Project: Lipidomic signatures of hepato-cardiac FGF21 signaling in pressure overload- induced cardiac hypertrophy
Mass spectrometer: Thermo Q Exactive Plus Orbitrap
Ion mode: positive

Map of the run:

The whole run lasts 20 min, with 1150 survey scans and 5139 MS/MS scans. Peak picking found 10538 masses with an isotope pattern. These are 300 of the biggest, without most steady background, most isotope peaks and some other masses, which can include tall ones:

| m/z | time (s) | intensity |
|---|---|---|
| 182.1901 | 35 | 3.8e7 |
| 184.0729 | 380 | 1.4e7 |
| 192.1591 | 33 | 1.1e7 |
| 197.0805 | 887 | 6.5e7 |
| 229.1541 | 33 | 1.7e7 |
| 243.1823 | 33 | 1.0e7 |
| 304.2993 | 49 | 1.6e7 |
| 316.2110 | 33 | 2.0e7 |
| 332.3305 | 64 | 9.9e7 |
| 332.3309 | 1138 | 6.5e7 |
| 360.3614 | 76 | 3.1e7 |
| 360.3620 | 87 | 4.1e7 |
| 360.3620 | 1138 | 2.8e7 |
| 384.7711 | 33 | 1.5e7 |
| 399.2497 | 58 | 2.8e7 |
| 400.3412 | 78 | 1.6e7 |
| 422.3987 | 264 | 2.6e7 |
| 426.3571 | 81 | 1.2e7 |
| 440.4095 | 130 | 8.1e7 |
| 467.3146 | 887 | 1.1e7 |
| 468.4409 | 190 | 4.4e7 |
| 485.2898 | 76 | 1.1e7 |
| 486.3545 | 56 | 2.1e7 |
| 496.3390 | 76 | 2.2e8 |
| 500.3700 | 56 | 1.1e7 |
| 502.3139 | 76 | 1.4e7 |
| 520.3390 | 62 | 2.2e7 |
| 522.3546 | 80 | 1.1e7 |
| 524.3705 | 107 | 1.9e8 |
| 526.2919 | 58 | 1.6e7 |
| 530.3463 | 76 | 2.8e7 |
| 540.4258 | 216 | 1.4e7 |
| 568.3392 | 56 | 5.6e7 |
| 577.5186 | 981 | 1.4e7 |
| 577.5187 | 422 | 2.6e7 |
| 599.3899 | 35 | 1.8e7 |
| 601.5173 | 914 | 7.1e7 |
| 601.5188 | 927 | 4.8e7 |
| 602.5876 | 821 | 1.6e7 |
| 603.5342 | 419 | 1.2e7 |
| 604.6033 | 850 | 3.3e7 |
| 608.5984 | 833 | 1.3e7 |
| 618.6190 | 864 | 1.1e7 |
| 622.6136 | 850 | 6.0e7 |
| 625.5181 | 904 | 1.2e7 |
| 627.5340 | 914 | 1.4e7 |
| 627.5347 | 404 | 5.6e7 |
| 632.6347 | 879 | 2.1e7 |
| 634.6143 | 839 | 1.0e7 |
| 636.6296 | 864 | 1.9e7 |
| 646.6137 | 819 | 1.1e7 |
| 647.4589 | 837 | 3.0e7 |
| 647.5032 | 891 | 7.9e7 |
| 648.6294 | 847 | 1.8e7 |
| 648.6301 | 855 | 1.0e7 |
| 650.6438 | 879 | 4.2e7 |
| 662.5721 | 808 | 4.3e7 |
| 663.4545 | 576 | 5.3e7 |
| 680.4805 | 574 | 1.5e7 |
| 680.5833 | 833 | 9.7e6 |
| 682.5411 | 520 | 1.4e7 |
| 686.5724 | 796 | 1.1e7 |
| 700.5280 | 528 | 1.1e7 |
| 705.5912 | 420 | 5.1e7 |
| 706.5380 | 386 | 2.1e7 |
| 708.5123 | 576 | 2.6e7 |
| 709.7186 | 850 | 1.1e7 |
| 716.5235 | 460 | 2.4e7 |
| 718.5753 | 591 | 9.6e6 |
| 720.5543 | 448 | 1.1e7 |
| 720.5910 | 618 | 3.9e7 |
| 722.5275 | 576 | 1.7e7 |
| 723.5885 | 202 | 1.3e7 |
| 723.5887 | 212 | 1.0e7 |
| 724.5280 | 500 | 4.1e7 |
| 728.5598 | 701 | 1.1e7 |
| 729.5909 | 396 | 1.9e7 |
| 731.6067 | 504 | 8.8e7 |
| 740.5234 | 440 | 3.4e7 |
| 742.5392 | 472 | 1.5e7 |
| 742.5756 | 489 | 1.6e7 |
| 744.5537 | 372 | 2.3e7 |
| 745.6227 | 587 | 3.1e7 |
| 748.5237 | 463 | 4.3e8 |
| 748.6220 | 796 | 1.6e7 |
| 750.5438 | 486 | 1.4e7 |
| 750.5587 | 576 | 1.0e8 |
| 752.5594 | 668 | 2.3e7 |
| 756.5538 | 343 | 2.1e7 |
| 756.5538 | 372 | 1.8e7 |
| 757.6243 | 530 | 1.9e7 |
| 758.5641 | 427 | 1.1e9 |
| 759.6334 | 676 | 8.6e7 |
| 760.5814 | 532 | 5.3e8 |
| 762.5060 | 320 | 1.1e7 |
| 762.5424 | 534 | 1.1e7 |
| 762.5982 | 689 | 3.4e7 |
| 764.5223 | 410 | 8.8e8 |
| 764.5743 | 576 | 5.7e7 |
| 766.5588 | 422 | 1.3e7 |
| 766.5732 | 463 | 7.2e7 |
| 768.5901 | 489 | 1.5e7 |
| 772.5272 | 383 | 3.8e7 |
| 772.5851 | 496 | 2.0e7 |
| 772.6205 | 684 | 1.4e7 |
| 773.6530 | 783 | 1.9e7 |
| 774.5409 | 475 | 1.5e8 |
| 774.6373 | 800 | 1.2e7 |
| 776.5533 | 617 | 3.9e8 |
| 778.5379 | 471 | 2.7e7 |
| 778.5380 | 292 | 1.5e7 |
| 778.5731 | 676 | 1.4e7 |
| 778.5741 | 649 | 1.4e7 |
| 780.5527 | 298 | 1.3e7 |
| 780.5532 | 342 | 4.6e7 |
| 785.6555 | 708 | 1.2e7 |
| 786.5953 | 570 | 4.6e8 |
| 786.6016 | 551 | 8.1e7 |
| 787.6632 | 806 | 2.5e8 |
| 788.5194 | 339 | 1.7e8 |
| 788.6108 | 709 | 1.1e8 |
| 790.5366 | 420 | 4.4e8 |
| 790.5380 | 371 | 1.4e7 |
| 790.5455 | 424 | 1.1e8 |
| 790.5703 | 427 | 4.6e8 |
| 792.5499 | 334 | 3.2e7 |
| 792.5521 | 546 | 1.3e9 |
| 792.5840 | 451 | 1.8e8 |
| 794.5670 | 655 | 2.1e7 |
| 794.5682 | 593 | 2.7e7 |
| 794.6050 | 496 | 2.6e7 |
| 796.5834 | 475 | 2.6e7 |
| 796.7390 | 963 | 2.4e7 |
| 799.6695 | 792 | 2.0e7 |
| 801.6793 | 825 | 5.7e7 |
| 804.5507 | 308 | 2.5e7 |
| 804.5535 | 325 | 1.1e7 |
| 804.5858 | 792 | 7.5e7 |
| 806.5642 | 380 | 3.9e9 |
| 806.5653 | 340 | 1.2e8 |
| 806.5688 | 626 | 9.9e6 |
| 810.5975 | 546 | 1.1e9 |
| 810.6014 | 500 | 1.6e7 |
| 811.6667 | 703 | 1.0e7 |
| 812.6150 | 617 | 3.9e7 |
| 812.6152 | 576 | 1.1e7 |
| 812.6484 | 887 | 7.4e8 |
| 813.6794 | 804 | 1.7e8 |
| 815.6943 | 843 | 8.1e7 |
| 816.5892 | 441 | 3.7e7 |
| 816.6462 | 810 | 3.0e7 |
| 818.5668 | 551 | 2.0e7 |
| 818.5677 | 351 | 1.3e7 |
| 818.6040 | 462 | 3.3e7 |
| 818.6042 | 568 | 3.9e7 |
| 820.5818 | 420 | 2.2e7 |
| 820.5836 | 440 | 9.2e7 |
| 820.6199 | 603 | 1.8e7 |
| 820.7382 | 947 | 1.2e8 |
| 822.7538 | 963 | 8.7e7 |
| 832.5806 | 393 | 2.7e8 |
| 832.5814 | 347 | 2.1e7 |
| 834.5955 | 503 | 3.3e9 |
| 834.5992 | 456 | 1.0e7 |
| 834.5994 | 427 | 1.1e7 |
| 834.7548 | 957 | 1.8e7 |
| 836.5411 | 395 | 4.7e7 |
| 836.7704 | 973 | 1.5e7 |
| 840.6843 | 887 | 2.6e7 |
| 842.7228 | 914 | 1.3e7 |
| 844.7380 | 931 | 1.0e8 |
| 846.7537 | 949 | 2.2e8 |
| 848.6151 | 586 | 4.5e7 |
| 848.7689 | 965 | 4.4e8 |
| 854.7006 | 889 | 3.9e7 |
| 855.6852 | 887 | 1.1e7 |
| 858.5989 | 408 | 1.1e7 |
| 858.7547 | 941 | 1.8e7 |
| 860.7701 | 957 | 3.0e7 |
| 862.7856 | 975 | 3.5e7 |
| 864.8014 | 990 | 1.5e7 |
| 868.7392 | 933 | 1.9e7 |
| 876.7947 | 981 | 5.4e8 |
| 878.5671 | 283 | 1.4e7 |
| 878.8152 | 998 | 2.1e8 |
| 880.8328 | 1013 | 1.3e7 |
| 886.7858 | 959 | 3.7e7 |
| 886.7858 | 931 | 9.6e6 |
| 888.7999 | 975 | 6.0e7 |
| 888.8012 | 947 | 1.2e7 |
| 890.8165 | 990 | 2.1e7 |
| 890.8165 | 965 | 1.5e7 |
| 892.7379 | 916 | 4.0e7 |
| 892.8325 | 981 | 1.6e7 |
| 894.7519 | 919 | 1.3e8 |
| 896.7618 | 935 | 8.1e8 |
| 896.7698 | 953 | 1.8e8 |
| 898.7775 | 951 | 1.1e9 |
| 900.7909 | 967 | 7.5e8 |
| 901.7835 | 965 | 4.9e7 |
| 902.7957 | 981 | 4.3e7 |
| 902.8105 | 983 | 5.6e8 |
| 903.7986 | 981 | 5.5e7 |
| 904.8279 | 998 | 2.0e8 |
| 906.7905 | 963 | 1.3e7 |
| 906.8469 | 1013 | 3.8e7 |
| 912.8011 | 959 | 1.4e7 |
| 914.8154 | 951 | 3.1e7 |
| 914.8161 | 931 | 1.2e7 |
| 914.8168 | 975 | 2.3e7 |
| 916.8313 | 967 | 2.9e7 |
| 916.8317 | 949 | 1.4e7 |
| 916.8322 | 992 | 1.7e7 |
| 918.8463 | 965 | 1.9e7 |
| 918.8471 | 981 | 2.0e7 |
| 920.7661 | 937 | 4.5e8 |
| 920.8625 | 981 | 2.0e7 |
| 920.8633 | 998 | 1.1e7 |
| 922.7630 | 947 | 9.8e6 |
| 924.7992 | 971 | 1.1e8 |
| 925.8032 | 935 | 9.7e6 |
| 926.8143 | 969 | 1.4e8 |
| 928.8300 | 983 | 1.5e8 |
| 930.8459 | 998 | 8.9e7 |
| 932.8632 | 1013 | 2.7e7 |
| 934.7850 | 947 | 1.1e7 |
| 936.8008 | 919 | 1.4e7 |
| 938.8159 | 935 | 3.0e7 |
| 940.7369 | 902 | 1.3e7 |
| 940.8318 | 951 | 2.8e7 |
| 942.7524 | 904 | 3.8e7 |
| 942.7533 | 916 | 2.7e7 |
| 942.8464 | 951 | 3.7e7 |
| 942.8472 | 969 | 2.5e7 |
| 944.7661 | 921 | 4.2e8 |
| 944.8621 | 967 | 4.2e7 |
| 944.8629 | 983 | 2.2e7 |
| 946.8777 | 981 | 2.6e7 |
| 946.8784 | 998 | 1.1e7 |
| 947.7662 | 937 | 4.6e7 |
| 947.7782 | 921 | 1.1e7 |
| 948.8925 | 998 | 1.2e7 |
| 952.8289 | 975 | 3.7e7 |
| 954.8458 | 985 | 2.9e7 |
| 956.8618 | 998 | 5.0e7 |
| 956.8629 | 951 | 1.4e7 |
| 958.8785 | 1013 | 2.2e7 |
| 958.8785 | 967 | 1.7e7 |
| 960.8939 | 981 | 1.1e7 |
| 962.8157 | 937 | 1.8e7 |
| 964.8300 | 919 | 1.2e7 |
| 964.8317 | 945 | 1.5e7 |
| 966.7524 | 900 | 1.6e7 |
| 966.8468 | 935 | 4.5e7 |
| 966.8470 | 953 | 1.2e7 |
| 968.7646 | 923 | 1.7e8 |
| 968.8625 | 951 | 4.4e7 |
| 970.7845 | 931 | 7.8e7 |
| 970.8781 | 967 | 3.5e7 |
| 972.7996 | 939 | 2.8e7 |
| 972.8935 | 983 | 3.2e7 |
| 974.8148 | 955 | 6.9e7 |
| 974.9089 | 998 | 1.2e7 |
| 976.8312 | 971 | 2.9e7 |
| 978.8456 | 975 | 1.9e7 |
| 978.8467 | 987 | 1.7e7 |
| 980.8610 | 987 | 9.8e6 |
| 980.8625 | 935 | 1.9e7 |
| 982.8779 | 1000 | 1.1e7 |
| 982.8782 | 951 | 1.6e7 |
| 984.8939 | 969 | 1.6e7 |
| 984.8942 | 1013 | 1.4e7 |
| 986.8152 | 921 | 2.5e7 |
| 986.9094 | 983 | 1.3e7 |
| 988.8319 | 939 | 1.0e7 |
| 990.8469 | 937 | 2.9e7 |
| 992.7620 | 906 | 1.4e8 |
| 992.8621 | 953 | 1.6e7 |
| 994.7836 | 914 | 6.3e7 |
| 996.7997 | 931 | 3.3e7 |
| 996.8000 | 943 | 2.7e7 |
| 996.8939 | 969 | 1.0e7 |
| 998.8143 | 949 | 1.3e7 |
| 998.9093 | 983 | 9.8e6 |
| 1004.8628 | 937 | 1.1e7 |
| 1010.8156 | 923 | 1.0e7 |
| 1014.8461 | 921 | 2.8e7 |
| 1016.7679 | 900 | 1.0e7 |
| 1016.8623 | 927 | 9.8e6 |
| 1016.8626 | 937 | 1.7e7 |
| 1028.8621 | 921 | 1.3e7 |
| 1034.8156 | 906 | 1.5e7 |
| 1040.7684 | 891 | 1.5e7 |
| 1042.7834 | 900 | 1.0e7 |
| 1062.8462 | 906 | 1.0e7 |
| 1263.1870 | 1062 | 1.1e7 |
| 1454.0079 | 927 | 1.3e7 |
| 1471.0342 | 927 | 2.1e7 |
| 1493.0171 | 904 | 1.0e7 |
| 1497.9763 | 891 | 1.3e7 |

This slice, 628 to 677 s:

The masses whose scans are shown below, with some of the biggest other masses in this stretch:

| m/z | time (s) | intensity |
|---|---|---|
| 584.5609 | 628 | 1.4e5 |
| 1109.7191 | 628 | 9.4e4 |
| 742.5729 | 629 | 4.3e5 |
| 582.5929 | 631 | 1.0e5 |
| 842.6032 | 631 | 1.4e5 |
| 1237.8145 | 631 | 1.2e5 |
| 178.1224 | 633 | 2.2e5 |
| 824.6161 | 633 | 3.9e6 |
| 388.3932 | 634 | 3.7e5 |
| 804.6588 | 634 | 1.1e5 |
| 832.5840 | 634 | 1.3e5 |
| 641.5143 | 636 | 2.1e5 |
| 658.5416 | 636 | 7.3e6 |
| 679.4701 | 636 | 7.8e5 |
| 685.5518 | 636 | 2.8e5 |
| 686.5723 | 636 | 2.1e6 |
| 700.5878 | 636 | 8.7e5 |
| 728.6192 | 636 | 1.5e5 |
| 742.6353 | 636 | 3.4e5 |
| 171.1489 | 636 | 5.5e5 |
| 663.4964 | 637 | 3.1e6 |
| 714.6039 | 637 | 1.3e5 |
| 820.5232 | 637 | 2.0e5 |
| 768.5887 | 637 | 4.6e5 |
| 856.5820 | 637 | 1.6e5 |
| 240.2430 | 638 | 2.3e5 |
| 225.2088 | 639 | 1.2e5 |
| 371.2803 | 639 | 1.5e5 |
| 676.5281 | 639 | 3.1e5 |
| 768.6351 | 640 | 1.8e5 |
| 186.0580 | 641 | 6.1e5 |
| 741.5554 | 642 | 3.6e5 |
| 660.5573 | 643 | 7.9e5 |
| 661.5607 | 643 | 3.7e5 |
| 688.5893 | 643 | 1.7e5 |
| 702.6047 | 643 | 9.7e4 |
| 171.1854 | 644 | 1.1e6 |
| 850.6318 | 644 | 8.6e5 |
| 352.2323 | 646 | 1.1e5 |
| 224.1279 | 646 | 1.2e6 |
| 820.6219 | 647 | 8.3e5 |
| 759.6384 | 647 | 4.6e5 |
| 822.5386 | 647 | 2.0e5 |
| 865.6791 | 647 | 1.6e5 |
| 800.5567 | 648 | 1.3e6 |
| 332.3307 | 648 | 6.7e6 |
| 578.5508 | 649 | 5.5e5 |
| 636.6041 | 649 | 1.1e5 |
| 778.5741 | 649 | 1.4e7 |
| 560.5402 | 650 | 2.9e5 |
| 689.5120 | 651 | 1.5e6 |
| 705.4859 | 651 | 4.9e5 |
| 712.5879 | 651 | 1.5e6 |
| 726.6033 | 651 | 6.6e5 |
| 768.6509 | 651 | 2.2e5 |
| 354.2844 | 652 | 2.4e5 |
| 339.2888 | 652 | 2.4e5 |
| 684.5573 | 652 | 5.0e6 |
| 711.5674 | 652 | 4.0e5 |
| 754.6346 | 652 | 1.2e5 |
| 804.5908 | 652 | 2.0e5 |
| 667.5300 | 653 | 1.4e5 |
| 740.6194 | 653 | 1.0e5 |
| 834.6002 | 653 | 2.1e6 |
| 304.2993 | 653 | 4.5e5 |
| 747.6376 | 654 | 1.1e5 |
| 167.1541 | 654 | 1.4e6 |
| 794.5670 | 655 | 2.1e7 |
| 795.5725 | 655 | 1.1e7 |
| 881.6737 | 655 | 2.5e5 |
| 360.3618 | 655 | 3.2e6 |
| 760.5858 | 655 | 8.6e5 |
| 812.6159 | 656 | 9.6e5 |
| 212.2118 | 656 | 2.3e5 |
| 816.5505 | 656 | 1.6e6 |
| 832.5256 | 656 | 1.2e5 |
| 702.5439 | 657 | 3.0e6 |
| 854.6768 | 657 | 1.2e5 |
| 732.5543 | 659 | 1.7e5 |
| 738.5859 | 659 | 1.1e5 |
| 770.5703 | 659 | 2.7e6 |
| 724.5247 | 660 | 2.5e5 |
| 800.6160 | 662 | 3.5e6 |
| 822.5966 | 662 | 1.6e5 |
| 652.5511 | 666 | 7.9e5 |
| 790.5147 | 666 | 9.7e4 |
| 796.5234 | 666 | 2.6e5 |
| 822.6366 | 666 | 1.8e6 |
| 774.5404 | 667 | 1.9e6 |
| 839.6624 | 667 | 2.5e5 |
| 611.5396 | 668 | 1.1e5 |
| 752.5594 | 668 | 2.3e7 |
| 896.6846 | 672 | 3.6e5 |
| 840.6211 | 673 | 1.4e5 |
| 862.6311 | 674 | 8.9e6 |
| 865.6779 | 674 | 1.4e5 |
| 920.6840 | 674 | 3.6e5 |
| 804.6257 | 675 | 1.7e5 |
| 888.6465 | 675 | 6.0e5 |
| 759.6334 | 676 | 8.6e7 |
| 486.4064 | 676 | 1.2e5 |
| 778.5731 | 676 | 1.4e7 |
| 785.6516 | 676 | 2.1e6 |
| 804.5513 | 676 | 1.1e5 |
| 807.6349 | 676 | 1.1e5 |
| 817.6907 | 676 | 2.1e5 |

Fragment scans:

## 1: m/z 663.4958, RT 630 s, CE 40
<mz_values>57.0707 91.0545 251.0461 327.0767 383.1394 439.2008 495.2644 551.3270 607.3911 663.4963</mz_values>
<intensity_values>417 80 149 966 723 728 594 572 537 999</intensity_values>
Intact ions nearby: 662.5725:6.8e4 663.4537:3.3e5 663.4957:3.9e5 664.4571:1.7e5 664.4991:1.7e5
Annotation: Composition C41H68NaO5+; not identified further. Another ion of the same compound would help confirm this. Some main peaks are unassigned, so the spectrum may be mixed.

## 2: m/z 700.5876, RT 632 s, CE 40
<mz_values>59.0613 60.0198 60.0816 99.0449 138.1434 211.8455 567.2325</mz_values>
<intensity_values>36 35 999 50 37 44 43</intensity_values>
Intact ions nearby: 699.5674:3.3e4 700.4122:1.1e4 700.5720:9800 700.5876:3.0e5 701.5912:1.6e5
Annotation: Low-mass fragments fit 99.0449 C5H7O2+, 60.0816 C3H10N+.

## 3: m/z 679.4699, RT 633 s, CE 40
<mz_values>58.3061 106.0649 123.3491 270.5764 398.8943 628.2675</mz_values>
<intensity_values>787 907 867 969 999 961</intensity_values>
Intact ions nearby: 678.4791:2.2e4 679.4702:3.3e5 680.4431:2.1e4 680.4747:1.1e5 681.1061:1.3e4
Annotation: Appears at about the same time as scan 1, and the two masses fit one molecule, C41H68O5, as [M+Na]+ there and [M+K]+ here. That would make the ion C41H68KO5+.

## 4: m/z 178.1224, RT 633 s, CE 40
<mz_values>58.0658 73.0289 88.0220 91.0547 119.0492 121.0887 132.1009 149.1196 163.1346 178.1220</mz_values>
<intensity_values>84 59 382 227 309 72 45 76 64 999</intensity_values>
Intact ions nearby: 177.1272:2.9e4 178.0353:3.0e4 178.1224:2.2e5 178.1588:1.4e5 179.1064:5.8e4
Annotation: Composition C11H16NO+; not identified further.
Ranked candidates for C11H16NO [M]+: 29% trimethyl(phenacyl)azanium, C[N+](C)(C)CC(=O)c1ccccc1; 6% trimethyl-(2-oxo-1-phenylethyl)azanium, C[N+](C)(C)C(C=O)c1ccccc1; 5% (4-formylphenyl)methyl-trimethylazanium, C[N+](C)(C)Cc1ccc(C=O)cc1; 60% other
Fragment ions: 58.0658: C3H8N+ (loss of C8H8O); 91.0547: C7H7+ (loss of C4H9NO); 119.0492: C8H7O+ (loss of C3H9N); 121.0887: C8H11N+•; 149.1196: C10H15N+•; 178.1220: C11H16NO+ precursor

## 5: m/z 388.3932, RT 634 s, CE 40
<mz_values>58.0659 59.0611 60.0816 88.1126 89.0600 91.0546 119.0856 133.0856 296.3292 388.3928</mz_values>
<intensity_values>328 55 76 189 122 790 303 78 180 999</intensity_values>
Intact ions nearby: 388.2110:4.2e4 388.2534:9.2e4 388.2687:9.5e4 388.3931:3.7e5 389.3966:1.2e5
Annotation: Likely N-Benzyldimethylstearyl ammonium, CCCCCCCCCCCCCCCCCC[N+](C)(C)Cc1ccccc1 or a close isomer (C27H50N, [M]+). Likely class: Benzene and substituted derivatives.
Fragment ions: 58.0659: C3H8N+; 60.0816: C3H10N+; 88.1126: C5H14N+; 91.0546: C7H7+; 119.0856: C9H11+; 388.3928: C27H50N+ precursor

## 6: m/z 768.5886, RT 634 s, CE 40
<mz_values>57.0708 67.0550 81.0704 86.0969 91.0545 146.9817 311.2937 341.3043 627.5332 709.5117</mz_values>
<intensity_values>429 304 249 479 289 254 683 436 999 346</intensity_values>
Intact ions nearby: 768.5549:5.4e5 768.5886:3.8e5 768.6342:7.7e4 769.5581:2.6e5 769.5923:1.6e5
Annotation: Ion formula probably C44H83NO7P+. Another ion of the same compound would help confirm this. The spectrum may be mixed.
Fragment ions: 57.0708: C4H9+; 67.0550: C5H7+; 81.0704: C6H9+; 86.0969: C5H12N+; 91.0545: C7H7+; 311.2937: C20H39O2+; 341.3043: C21H41O3+; 627.5332: C41H71O4+

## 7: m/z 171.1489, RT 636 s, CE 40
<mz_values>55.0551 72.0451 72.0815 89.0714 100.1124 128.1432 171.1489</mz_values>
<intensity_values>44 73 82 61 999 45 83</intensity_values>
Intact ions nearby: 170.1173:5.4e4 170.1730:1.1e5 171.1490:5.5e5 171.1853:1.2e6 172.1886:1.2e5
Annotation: C9H19N2O+; most likely C9H18N2O as [M+H]+. No structure assigned. The spectrum may be mixed.
Ranked candidates for C9H18N2O [M+H]+: 21% 2-amino-N-cyclohexylpropanamide, CC(N)C(=O)NC1CCCCC1; 79% other
Fragment ions: 55.0551: C4H7+ (loss of C5H12N2O); 72.0451: C3H6NO+ (loss of C6H13N); 72.0815: C4H10N+ (loss of C5H9NO); 89.0714: C3H9N2O+ (loss of C6H10); 100.1124: C6H14N+ (loss of C3H5NO); 128.1432: C8H18N+ (loss of HNCO); 171.1489: C9H19N2O+ precursor

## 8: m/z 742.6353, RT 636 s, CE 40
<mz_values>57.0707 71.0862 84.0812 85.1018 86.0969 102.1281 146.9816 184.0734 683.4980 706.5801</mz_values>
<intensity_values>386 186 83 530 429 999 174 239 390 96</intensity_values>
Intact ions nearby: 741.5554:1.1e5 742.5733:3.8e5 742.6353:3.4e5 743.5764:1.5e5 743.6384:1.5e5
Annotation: Low-mass fragments fit 102.1281 C6H16N+, 86.0969 C5H12N+, 85.1018 C6H13+, 84.0812 C5H10N+, 71.0862 C5H11+, 57.0707 C4H9+. The spectrum may be mixed.

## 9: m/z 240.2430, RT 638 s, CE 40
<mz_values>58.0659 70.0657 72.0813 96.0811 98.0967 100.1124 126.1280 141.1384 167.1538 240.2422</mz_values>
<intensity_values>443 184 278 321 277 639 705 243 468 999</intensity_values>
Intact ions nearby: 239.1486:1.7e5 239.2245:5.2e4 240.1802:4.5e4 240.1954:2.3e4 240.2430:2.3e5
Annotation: Formula candidates: C14H30N3+, score 0.87. If right, neutral C14H29N3, [M+H]+. Under C14H30N3+: fragments: 167.1538 C10H19N2+, 141.1384 C8H17N2+, 126.1280 C8H16N+, 100.1124 C6H14N+, 98.0967 C6H12N+, 96.0811 C6H10N+, 72.0813 C4H10N+, 70.0657 C4H8N+, 58.0659 C3H8N+.

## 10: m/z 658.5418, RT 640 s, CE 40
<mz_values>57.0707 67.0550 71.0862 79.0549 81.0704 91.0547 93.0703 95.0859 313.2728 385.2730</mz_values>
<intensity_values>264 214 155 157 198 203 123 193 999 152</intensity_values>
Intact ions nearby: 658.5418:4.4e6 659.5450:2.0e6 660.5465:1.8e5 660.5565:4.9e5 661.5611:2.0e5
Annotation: Elutes with scan 1, and together they fit one molecule, C41H68O5, as [M+Na]+ there and [M+NH4]+ here. The ion is then C41H72NO5+.
Fragment ions: 57.0707: C4H9+; 67.0550: C5H7+; 71.0862: C5H11+; 79.0549: C6H7+; 81.0704: C6H9+; 91.0547: C7H7+; 93.0703: C7H9+; 95.0859: C7H11+; 313.2728: C19H37O3+; 385.2730: C25H37O3+

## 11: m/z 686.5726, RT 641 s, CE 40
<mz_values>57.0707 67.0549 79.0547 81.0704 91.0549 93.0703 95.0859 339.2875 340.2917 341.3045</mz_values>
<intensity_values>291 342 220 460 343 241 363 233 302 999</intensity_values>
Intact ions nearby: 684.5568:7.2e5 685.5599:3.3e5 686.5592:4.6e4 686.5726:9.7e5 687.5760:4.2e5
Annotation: Ion formula probably C43H76NO5+.
Fragment ions: 57.0707: C4H9+; 67.0549: C5H7+; 79.0547: C6H7+; 81.0704: C6H9+; 91.0549: C7H7+; 93.0703: C7H9+; 95.0859: C7H11+; 341.3045: C21H41O3+

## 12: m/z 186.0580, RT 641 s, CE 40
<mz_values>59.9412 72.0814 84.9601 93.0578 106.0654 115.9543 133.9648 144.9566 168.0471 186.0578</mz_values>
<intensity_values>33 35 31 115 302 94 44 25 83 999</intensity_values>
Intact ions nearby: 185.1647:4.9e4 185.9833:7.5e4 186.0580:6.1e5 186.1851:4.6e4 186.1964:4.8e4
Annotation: Ion formula probably C8H12NO2S+. This spectrum alone may not be enough to confirm it.
Fragment ions: 72.0814: C4H10N+ (loss of C4H2O2S); 93.0578: C6H7N+•; 106.0654: C7H8N+ (loss of CH4O2S); 186.0578: C8H12NO2S+ precursor

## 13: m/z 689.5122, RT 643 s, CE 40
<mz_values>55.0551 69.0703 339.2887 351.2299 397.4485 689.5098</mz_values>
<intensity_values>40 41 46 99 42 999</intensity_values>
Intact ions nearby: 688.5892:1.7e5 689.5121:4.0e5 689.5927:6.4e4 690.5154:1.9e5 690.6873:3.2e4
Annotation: Ion formula probably C43H70NaO5+.
Fragment ions: 55.0551: C4H7+; 69.0703: C5H9+; 351.2299: C22H32NaO2+; 689.5098: C43H70NaO5+ precursor

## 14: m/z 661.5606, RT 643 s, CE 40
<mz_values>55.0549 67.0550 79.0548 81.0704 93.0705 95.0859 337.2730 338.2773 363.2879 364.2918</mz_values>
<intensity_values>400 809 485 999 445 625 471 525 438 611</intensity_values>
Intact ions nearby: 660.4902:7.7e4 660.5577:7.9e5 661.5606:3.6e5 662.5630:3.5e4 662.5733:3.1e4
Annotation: Ion formula probably C41H74NO5+.

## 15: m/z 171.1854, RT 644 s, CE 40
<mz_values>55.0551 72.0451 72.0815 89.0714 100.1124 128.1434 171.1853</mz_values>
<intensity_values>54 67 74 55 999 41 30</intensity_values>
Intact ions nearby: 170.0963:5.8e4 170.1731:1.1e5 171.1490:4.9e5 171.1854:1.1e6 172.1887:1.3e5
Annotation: C10H23N2+; most likely C10H22N2 as [M+H]+. No structure assigned.
Fragment ions: 55.0551: C4H7+ (loss of C6H16N2); 72.0815: C4H10N+ (loss of C6H13N); 100.1124: C6H14N+ (loss of C4H9N); 128.1434: C8H18N+ (loss of C2H5N); 171.1853: C10H23N2+ precursor

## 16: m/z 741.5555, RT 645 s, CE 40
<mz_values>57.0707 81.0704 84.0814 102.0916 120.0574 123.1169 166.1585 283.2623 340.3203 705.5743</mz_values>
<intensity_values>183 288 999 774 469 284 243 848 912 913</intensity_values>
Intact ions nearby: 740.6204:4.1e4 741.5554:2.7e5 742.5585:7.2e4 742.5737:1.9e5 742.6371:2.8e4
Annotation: Low-mass fragments fit 123.1169 C9H15+, 84.0814 C5H10N+, 81.0704 C6H9+, 57.0707 C4H9+. Often a marker: 84.0814 (lysine or pipecolate immonium); isomers are possible.

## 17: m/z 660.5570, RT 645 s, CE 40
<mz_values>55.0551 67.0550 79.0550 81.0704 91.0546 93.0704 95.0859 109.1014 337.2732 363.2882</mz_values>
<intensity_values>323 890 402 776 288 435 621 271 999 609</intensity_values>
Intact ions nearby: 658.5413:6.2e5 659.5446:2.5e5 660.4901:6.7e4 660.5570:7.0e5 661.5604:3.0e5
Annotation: C41H74NO5+; most likely C41H70O5 as [M+NH4]+. No structure assigned. Likely class: Glycerolipids.
Fragment ions: 55.0551: C4H7+; 67.0550: C5H7+; 79.0550: C6H7+; 81.0704: C6H9+; 91.0546: C7H7+; 93.0704: C7H9+; 95.0859: C7H11+; 109.1014: C8H13+; 337.2732: C21H37O3+

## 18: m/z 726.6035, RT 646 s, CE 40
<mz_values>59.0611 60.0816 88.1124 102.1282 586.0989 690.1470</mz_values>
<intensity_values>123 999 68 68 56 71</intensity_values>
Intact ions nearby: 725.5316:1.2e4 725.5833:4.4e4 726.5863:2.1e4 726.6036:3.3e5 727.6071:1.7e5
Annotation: Low-mass fragments fit 102.1282 C6H16N+, 88.1124 C5H14N+, 60.0816 C3H10N+, 59.0611 C2H7N2+.

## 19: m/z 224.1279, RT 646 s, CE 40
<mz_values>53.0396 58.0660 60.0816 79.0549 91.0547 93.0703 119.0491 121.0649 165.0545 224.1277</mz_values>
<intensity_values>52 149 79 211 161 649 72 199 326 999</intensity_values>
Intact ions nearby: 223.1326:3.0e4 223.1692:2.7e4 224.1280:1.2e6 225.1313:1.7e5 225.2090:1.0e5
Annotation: Composition C12H18NO3+; not identified further.
Ranked candidates for C12H18NO3 [M]+: 10% tyrosine betaine, C[N+](C)(C)C(Cc1ccc(O)cc1)C(=O)O; 5% C[N+](C)(C)CC(OC(=O)O)c1ccccc1 (in silico); 85% other
Fragment ions: 53.0396: C4H5+ (loss of C8H13NO3); 58.0660: C3H8N+ (loss of C9H10O3); 60.0816: C3H10N+ (loss of C9H8O3); 79.0549: C6H7+ (loss of C6H11NO3); 91.0547: C7H7+ (loss of C5H11NO3); 93.0703: C7H9+ (loss of C5H9NO3); 119.0491: C8H7O+ (loss of C4H11NO2); 121.0649: C8H9O+ (loss of C4H9NO2); 165.0545: C9H9O3+ (loss of C3H9N); 224.1277: C12H18NO3+ precursor

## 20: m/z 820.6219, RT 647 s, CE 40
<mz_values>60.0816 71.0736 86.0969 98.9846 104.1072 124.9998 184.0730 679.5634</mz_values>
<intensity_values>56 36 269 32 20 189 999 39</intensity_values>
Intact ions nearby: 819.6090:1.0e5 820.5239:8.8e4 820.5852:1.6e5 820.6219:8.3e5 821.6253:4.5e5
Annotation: Lipid: PC O-40:6 (C48H86NO7P, [M+H]+). Only the total of carbons and double bonds is known.
Fragment ions: 60.0816: C3H10N+; 86.0969: C5H12N+; 124.9998: C2H6O4P+; 184.0730: C5H15NO4P+

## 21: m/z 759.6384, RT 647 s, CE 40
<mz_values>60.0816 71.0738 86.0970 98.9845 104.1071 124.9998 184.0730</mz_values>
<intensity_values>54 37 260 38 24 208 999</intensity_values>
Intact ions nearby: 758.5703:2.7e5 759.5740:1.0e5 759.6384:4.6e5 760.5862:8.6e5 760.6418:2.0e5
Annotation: Fragments are those of a sphingomyelin. Mass fits SM 38:1;O2, C43H87N2O6P, as [M+H]+.
Fragment ions: 60.0816: C3H10N+; 86.0970: C5H12N+; 124.9998: C2H6O4P+; 184.0730: C5H15NO4P+

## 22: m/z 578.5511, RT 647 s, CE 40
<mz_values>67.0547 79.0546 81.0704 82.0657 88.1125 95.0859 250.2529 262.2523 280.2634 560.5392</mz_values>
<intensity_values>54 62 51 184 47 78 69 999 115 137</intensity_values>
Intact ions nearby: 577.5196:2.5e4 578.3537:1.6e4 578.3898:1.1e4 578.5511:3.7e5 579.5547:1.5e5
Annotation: Probably Cer 37:2;O2, C37H71NO3, as [M+H]+.
Fragment ions: 67.0547: C5H7+; 79.0546: C6H7+; 81.0704: C6H9+; 82.0657: C5H8N+; 88.1125: C5H14N+; 95.0859: C7H11+; 250.2529: C17H32N+; 262.2523: C18H32N+; 280.2634: C18H34NO+; 560.5392: C37H70NO2+ (loss of H2O)

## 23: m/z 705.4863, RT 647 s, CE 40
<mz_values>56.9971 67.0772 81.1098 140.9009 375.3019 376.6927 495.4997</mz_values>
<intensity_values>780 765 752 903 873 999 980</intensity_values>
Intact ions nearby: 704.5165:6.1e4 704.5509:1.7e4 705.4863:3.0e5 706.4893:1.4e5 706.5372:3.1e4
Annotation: Elutes with scan 13, and together they fit one molecule, C43H70O5, as [M+Na]+ there and [M+K]+ here. That would make the ion C43H70KO5+.

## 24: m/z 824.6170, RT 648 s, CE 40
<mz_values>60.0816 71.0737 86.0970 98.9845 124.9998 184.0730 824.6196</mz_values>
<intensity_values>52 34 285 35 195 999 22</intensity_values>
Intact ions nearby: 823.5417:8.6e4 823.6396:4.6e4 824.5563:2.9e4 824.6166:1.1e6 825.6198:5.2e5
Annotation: Composition C47H87NO8P+; not identified further. Likely class: Glycerophospholipids.
Fragment ions: 60.0816: C3H10N+; 86.0970: C5H12N+; 124.9998: C2H6O4P+; 184.0730: C5H15NO4P+; 824.6196: C47H87NO8P+ precursor

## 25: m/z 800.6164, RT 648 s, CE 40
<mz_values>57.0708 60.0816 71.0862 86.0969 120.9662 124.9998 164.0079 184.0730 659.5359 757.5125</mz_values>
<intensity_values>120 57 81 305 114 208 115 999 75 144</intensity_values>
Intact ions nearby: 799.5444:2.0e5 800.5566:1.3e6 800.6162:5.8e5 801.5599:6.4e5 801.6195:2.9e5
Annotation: C45H87NO8P+; most likely C45H87NO8P as [M]+. No structure assigned. Likely class: Glycerophospholipids.
Fragment ions: 57.0708: C4H9+; 60.0816: C3H10N+; 71.0862: C5H11+; 86.0969: C5H12N+; 124.9998: C2H6O4P+; 184.0730: C5H15NO4P+

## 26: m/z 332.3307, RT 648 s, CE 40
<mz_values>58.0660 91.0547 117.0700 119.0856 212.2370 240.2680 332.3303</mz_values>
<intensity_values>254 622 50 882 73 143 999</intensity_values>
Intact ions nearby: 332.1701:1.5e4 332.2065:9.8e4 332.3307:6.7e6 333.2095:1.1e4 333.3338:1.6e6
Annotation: Ion formula probably C23H42N+.
Ranked candidates for C23H42N [M]+: 27% dodecyl-[(4-ethylphenyl)methyl]-dimethylazanium, CCCCCCCCCCCC[N+](C)(C)Cc1ccc(CC)cc1; 8% Benzyl-dimethyl-tetradecylammonium, CCCCCCCCCCCCCC[N+](C)(C)Cc1ccccc1; 6% dodecyl-dimethyl-(1-phenylpropan-2-yl)azanium, CCCCCCCCCCCC[N+](C)(C)C(C)Cc1ccccc1; 59% other
Fragment ions: 58.0660: C3H8N+; 91.0547: C7H7+; 117.0700: C9H9+; 119.0856: C9H11+; 212.2370: C14H30N+ (loss of C9H12); 240.2680: C16H34N+ (loss of C7H8); 332.3303: C23H42N+ precursor

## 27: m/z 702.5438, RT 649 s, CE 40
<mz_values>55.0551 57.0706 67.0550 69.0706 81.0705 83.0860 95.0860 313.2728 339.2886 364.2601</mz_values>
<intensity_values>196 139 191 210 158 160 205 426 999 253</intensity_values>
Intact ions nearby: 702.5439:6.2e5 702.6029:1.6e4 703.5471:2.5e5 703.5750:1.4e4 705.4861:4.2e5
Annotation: Lipid PE O-34:2 (C39H76NO7P, [M+H]+); chains and positions are not fixed.
Fragment ions: 55.0551: C4H7+; 57.0706: C4H9+; 67.0550: C5H7+; 69.0706: C5H9+; 81.0705: C6H9+; 83.0860: C6H11+; 95.0860: C7H11+; 339.2886: C21H39O3+; 364.2601: C18H39NO4P+

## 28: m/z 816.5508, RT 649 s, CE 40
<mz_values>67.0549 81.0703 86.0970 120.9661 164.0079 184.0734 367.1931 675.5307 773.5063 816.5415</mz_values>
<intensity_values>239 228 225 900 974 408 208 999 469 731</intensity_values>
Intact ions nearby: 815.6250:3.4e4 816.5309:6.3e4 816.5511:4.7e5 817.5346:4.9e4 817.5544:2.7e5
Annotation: Low-mass fragments fit 86.0970 C5H12N+, 81.0703 C6H9+, 67.0549 C5H7+.

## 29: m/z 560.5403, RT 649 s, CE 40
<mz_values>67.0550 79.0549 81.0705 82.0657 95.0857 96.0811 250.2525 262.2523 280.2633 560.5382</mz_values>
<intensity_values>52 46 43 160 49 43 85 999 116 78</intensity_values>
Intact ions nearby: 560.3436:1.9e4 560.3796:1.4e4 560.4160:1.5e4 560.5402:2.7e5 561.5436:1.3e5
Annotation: Comes out with scan 22, and the two masses fit one molecule, C37H71NO3, as [M+H]+ there and [M+H-H2O]+ here. Probably Cer 37:2;O2, C37H71NO3, as [M+H-H2O]+.
Fragment ions: 67.0550: C5H7+; 79.0549: C6H7+; 81.0705: C6H9+; 82.0657: C5H8N+; 95.0857: C7H11+; 96.0811: C6H10N+; 250.2525: C17H32N+; 262.2523: C18H32N+; 280.2633: C18H34NO+; 560.5382: C37H70NO2+ precursor

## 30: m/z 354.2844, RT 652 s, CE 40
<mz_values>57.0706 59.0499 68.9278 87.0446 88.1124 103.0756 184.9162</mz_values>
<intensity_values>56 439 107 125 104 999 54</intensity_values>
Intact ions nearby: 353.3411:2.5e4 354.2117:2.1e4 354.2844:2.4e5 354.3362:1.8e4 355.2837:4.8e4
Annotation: C17H40NO6+; most likely C17H36O6 as [M+NH4]+. No structure assigned. Likely class: Organooxygen compounds.
Ranked candidates for C17H36O6 [M+NH4]+: 24% CCCCOCCOCCOCOCCOCCOCCCC; 76% other
Fragment ions: 57.0706: C4H9+; 59.0499: C3H7O+; 87.0446: C4H7O2+; 103.0756: C5H11O2+

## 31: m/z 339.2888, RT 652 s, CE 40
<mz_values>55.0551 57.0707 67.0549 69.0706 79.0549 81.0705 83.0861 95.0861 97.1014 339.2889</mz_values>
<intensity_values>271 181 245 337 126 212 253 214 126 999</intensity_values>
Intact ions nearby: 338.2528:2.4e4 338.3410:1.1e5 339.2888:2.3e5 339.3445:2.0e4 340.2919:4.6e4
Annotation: Composition C21H39O3+; not identified further. Likely class: Glycerolipids.
Fragment ions: 55.0551: C4H7+; 57.0707: C4H9+; 67.0549: C5H7+; 69.0706: C5H9+; 79.0549: C6H7+; 81.0705: C6H9+; 83.0861: C6H11+; 95.0861: C7H11+; 97.1014: C7H13+; 339.2889: C21H39O3+ precursor

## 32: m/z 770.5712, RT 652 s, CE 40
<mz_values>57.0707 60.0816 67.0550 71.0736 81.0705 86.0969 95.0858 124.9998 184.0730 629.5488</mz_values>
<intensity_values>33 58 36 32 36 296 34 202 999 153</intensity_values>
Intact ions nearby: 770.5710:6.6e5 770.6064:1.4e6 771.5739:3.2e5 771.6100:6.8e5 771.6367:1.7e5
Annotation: Composition C43H81NO8P+; not identified further. Likely class: Glycerophospholipids.
Fragment ions: 60.0816: C3H10N+; 86.0969: C5H12N+; 124.9998: C2H6O4P+; 184.0730: C5H15NO4P+; 629.5488: C41H73O4+ (loss of C2H8NO4P)

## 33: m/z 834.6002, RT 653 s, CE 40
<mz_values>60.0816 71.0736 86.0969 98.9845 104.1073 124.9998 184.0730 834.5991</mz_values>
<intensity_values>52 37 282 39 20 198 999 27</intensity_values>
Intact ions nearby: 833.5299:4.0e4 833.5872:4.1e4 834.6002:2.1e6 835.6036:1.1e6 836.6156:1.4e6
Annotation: phosphatidylcholine; PC 40:6; C48H84NO8P; [M+H]+. Only the total of carbons and double bonds is known.
Fragment ions: 60.0816: C3H10N+; 86.0969: C5H12N+; 124.9998: C2H6O4P+; 184.0730: C5H15NO4P+; 834.5991: C48H85NO8P+ precursor

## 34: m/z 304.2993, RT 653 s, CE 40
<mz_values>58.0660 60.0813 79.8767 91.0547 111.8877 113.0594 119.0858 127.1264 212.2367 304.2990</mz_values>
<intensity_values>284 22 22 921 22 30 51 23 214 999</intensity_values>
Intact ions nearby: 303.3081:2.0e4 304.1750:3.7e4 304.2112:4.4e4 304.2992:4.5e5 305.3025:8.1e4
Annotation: [M]+ of C21H38N: Benzododecinium, CCCCCCCCCCCC[N+](C)(C)Cc1ccccc1, or an isomer much like it. Likely class: Benzene and substituted derivatives.
Fragment ions: 58.0660: C3H8N+; 91.0547: C7H7+; 119.0858: C9H11+ (loss of C12H27N); 212.2367: C14H30N+ (loss of C7H8); 304.2990: C21H38N+ precursor

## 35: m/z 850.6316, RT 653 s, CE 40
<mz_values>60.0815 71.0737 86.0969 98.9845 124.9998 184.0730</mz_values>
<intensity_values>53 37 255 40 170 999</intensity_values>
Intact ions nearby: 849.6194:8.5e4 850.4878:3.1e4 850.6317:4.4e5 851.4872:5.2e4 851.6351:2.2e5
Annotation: Composition C49H89NO8P+; not identified further. Likely class: Glycerophospholipids.
Fragment ions: 60.0815: C3H10N+; 86.0969: C5H12N+; 98.9845: H4O4P+; 124.9998: C2H6O4P+; 184.0730: C5H15NO4P+

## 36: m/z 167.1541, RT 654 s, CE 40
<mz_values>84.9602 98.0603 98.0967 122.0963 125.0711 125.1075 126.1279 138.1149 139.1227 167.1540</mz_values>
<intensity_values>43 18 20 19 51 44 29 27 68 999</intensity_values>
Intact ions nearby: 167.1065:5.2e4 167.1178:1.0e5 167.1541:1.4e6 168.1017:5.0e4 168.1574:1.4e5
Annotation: Composition C10H19N2+; not identified further.
Fragment ions: 98.0967: C6H12N+ (loss of C4H7N); 122.0963: C8H12N+ (loss of C2H7N); 125.1075: C7H13N2+ (loss of C3H6); 126.1279: C8H16N+ (loss of C2H3N); 139.1227: C8H15N2+ (loss of C2H4); 167.1540: C10H19N2+ precursor

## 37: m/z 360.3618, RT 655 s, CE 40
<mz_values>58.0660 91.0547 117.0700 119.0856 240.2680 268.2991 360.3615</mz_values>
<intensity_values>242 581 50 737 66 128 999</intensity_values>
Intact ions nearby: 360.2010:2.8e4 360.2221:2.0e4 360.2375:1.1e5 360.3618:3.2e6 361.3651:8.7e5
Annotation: C25H46N+; most likely C25H46N as [M]+. No structure assigned. Likely class: Benzene and substituted derivatives.
Ranked candidates for C25H46N [M]+: 49% (4-ethylphenyl)methyl-dimethyl-tetradecylazanium, CCCCCCCCCCCCCC[N+](C)(C)Cc1ccc(CC)cc1; 13% Cetalkonium, CCCCCCCCCCCCCCCC[N+](C)(C)Cc1ccccc1; 38% other
Fragment ions: 58.0660: C3H8N+; 91.0547: C7H7+; 117.0700: C9H9+; 119.0856: C9H11+; 240.2680: C16H34N+ (loss of C9H12); 268.2991: C18H38N+ (loss of C7H8); 360.3615: C25H46N+ precursor

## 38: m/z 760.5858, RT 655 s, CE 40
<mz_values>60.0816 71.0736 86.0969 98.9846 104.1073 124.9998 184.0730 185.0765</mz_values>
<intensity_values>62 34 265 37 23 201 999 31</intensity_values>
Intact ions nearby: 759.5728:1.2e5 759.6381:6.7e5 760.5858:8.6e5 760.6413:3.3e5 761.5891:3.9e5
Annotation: Fragments are those of a phosphatidylcholine. Mass fits PC 34:1, C42H82NO8P, as [M+H]+. Sum composition; the individual chains are not resolved.
Fragment ions: 60.0816: C3H10N+; 86.0969: C5H12N+; 124.9998: C2H6O4P+; 184.0730: C5H15NO4P+

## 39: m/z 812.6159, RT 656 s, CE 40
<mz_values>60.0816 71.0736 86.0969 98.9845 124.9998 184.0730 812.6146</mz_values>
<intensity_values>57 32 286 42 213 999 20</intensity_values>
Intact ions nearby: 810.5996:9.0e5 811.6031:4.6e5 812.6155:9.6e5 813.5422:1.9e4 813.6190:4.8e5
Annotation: Level 3: PC 38:3 | C46H86NO8P | [M+H]+. Sum composition; the individual chains are not resolved.
Fragment ions: 60.0816: C3H10N+; 86.0969: C5H12N+; 98.9845: H4O4P+; 124.9998: C2H6O4P+; 184.0730: C5H15NO4P+; 812.6146: C46H87NO8P+ precursor

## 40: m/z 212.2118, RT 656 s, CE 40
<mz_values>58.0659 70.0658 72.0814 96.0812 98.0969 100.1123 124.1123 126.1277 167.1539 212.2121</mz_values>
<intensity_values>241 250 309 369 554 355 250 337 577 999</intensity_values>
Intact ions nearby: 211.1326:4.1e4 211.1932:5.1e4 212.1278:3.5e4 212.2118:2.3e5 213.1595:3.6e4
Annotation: Composition C12H26N3+; not identified further. Another ion of the same compound would help confirm this.
Fragment ions: 58.0659: C3H8N+ (loss of C9H18N2); 70.0658: C4H8N+ (loss of C8H18N2); 72.0814: C4H10N+ (loss of C8H16N2); 96.0812: C6H10N+ (loss of C6H16N2); 98.0969: C6H12N+ (loss of C6H14N2); 100.1123: C6H14N+ (loss of C6H12N2); 124.1123: C8H14N+ (loss of C4H12N2); 126.1277: C8H16N+ (loss of C4H10N2); 167.1539: C10H19N2+ (loss of C2H7N); 212.2121: C12H26N3+ precursor

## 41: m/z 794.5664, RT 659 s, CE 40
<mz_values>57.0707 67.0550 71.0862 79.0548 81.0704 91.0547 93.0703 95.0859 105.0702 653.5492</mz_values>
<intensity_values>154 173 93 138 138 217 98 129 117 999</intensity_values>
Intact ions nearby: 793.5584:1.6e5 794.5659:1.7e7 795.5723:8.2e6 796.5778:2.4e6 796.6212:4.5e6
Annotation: phosphatidylethanolamine; PE 40:5; C45H80NO8P; [M+H]+. Only the total of carbons and double bonds is known.
Fragment ions: 57.0707: C4H9+; 67.0550: C5H7+; 71.0862: C5H11+; 79.0548: C6H7+; 81.0704: C6H9+; 91.0547: C7H7+; 93.0703: C7H9+; 95.0859: C7H11+; 105.0702: C8H9+

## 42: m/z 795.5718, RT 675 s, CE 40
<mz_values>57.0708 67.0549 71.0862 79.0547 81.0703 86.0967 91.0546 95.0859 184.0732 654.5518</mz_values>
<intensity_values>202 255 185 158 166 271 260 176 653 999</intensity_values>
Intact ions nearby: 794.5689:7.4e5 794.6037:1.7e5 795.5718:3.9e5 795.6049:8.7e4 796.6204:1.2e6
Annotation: Composition C45H81NO8P+; not identified further. Likely class: Glycerophospholipids. The selected precursor is its M+1 isotope peak.

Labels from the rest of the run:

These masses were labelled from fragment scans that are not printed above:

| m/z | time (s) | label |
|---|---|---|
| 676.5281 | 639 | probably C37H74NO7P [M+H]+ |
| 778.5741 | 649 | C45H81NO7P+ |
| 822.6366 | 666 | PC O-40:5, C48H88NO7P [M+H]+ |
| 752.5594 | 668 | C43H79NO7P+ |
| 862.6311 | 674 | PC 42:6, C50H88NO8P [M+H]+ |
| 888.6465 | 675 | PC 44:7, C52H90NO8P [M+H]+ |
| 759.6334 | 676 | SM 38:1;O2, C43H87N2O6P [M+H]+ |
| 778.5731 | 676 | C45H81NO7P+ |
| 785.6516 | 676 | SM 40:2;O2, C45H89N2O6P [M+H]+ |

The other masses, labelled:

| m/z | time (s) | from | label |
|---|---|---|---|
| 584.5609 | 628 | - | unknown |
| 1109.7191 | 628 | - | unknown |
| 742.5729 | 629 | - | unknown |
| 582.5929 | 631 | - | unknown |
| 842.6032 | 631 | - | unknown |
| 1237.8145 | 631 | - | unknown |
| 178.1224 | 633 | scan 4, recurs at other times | C11H16NO+ (perhaps background, or a peak's tail) |
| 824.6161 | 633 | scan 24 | C47H87NO8P+ |
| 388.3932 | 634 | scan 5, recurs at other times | likely N-Benzyldimethylstearyl ammonium or an isomer, C27H50N [M]+, usually a lab contaminant (perhaps background, or a peak's tail) |
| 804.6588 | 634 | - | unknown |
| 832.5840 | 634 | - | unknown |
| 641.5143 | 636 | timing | probably [M+H]+ of the molecule that gives 658.5416 (C41H68O5) |
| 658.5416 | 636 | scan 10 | probably C41H68O5 [M+NH4]+ |
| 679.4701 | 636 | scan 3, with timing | probably [M+K]+ of the molecule that gives 658.5416 (C41H68O5) |
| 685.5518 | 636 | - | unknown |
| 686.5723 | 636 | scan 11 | tentatively C43H76NO5+ |
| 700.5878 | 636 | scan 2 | unknown |
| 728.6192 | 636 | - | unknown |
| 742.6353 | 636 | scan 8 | unknown |
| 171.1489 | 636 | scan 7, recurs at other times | probably C9H18N2O [M+H]+ (the spectrum may be mixed) (perhaps background, or a peak's tail) |
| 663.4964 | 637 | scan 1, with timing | probably [M+Na]+ of the molecule that gives 658.5416 (C41H68O5) |
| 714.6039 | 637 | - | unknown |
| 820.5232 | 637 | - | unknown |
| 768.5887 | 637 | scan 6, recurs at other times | tentatively C44H83NO7P+ (the spectrum may be mixed) (perhaps background, or a peak's tail) |
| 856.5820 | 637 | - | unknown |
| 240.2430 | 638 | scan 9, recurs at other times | unknown (perhaps background, or a peak's tail) |
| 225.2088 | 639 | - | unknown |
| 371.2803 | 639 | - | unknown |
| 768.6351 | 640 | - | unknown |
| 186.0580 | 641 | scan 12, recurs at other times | tentatively C8H12NO2S+ (perhaps background, or a peak's tail) |
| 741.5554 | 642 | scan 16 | unknown |
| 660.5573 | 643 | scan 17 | probably C41H70O5 [M+NH4]+ |
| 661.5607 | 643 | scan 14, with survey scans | probably an isotope peak of 660.5573 |
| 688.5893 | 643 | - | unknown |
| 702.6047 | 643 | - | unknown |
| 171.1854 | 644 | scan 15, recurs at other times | probably C10H22N2 [M+H]+ (perhaps background, or a peak's tail) |
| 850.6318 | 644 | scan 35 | C49H89NO8P+ |
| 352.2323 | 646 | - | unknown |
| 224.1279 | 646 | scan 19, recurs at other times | C12H18NO3+ (perhaps background, or a peak's tail) |
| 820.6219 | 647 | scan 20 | PC O-40:6, C48H86NO7P [M+H]+ |
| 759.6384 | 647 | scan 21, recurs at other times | SM 38:1;O2, C43H87N2O6P [M+H]+ (perhaps background, or a peak's tail) |
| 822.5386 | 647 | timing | probably [M+2Na-H]+ of the molecule that gives 778.5741 (C45H80NO7P) |
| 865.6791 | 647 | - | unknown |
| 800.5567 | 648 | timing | probably [M+Na]+ of the molecule that gives 778.5741 (C45H80NO7P) |
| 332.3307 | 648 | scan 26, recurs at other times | tentatively C23H42N+ (perhaps background, or a peak's tail) |
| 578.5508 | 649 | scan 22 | likely Cer 37:2;O2, C37H71NO3 [M+H]+ |
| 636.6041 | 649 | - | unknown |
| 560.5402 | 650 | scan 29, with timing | probably [M+H-H2O]+ of the molecule that gives 578.5508 (likely Cer 37:2;O2) |
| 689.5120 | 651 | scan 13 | tentatively C43H70NaO5+, which with 667.5300, 684.5573 and 705.4859 fits [M+Na]+ of C43H70O5 |
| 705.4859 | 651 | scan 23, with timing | probably [M+K]+ of the molecule that gives 689.5120 (tentatively C43H70O5) |
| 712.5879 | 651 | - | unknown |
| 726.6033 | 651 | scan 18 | unknown |
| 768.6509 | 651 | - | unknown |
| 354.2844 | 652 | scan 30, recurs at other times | probably C17H36O6 [M+NH4]+ (perhaps background, or a peak's tail) |
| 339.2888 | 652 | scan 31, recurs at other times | C21H39O3+ (perhaps background, or a peak's tail) |
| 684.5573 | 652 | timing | probably [M+NH4]+ of the molecule that gives 689.5120 (tentatively C43H70O5) |
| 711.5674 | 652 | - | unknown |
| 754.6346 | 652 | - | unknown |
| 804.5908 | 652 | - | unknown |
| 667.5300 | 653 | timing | probably [M+H]+ of the molecule that gives 689.5120 (tentatively C43H70O5) |
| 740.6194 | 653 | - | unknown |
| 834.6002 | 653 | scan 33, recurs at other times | PC 40:6, C48H84NO8P [M+H]+ (perhaps background, or a peak's tail) |
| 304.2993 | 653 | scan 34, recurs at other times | Benzododecinium or an isomer, C21H38N [M]+, usually a lab contaminant (perhaps background, or a peak's tail) |
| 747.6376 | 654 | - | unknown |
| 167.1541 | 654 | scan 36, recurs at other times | C10H19N2+ (perhaps background, or a peak's tail) |
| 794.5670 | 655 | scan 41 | PE 40:5, C45H80NO8P [M+H]+ |
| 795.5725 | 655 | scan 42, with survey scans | probably an isotope peak of 794.5670 |
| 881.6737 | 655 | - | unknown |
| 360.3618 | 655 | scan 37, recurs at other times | probably C25H46N [M]+ (perhaps background, or a peak's tail) |
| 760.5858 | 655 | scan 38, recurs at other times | PC 34:1, C42H82NO8P [M+H]+ (perhaps background, or a peak's tail) |
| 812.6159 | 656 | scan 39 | PC 38:3, C46H86NO8P [M+H]+ |
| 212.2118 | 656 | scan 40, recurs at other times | probably C12H26N3+ (perhaps background, or a peak's tail) |
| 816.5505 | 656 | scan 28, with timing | probably [M+Na]+ of the molecule that gives 794.5670 (PE 40:5) |
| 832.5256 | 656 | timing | probably [M+K]+ of the molecule that gives 794.5670 (PE 40:5) |
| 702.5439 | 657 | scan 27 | PE O-34:2, C39H76NO7P [M+H]+ |
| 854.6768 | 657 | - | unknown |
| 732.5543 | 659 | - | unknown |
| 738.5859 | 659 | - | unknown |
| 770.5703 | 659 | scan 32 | C43H81NO8P+ |
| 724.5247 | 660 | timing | probably [M+Na]+ of the molecule that gives 702.5439 (PE O-34:2) |
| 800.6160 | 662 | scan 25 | probably C45H87NO8P [M]+ |
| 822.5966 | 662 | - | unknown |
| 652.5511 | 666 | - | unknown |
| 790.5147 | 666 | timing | probably [M+K]+ of the molecule that gives 752.5594 (C43H78NO7P) |
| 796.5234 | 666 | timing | probably [M+2Na-H]+ of the molecule that gives 752.5594 (C43H78NO7P) |
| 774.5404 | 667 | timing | probably [M+Na]+ of the molecule that gives 752.5594 (C43H78NO7P) |
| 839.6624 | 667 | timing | probably [M+NH4]+ of the molecule that gives 822.6366 (PC O-40:5) |
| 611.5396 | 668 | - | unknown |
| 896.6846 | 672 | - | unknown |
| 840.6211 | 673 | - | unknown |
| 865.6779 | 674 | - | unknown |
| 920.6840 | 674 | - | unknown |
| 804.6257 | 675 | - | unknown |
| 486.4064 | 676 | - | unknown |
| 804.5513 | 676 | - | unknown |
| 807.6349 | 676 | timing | probably [M+Na]+ of the molecule that gives 785.6516 (SM 40:2;O2) |
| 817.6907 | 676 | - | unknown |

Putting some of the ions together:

- At 636 s, 4 masses probably come from one molecule, C41H68O5: 658.5416 [M+NH4]+, 641.5143 [M+H]+, 663.4964 [M+Na]+ and 679.4701 [M+K]+.
- At 649 s, 2 masses probably come from one molecule, likely Cer 37:2;O2 (C37H71NO3): 578.5508 [M+H]+ and 560.5402 [M+H-H2O]+.
- At 649 s, 3 masses probably come from one molecule, C45H80NO7P: 778.5741 [M+H]+, 800.5567 [M+Na]+ and 822.5386 [M+2Na-H]+.
- At 651 s, 4 masses probably come from one molecule, C43H70O5: 689.5120 [M+Na]+, 667.5300 [M+H]+, 684.5573 [M+NH4]+ and 705.4859 [M+K]+.
- At 655 s, 3 masses probably come from one molecule, PE 40:5 (C45H80NO8P): 794.5670 [M+H]+, 816.5505 [M+Na]+ and 832.5256 [M+K]+.
- At 657 s, 2 masses probably come from one molecule, PE O-34:2 (C39H76NO7P): 702.5439 [M+H]+ and 724.5247 [M+Na]+.
- At 666 s, 2 masses probably come from one molecule, PC O-40:5 (C48H88NO7P): 822.6366 [M+H]+ and 839.6624 [M+NH4]+.
- At 668 s, 4 masses probably come from one molecule, C43H78NO7P: 752.5594 [M+H]+, 774.5404 [M+Na]+, 790.5147 [M+K]+ and 796.5234 [M+2Na-H]+.
- At 676 s, 2 masses probably come from one molecule, SM 40:2;O2 (C45H89N2O6P): 785.6516 [M+H]+ and 807.6349 [M+Na]+.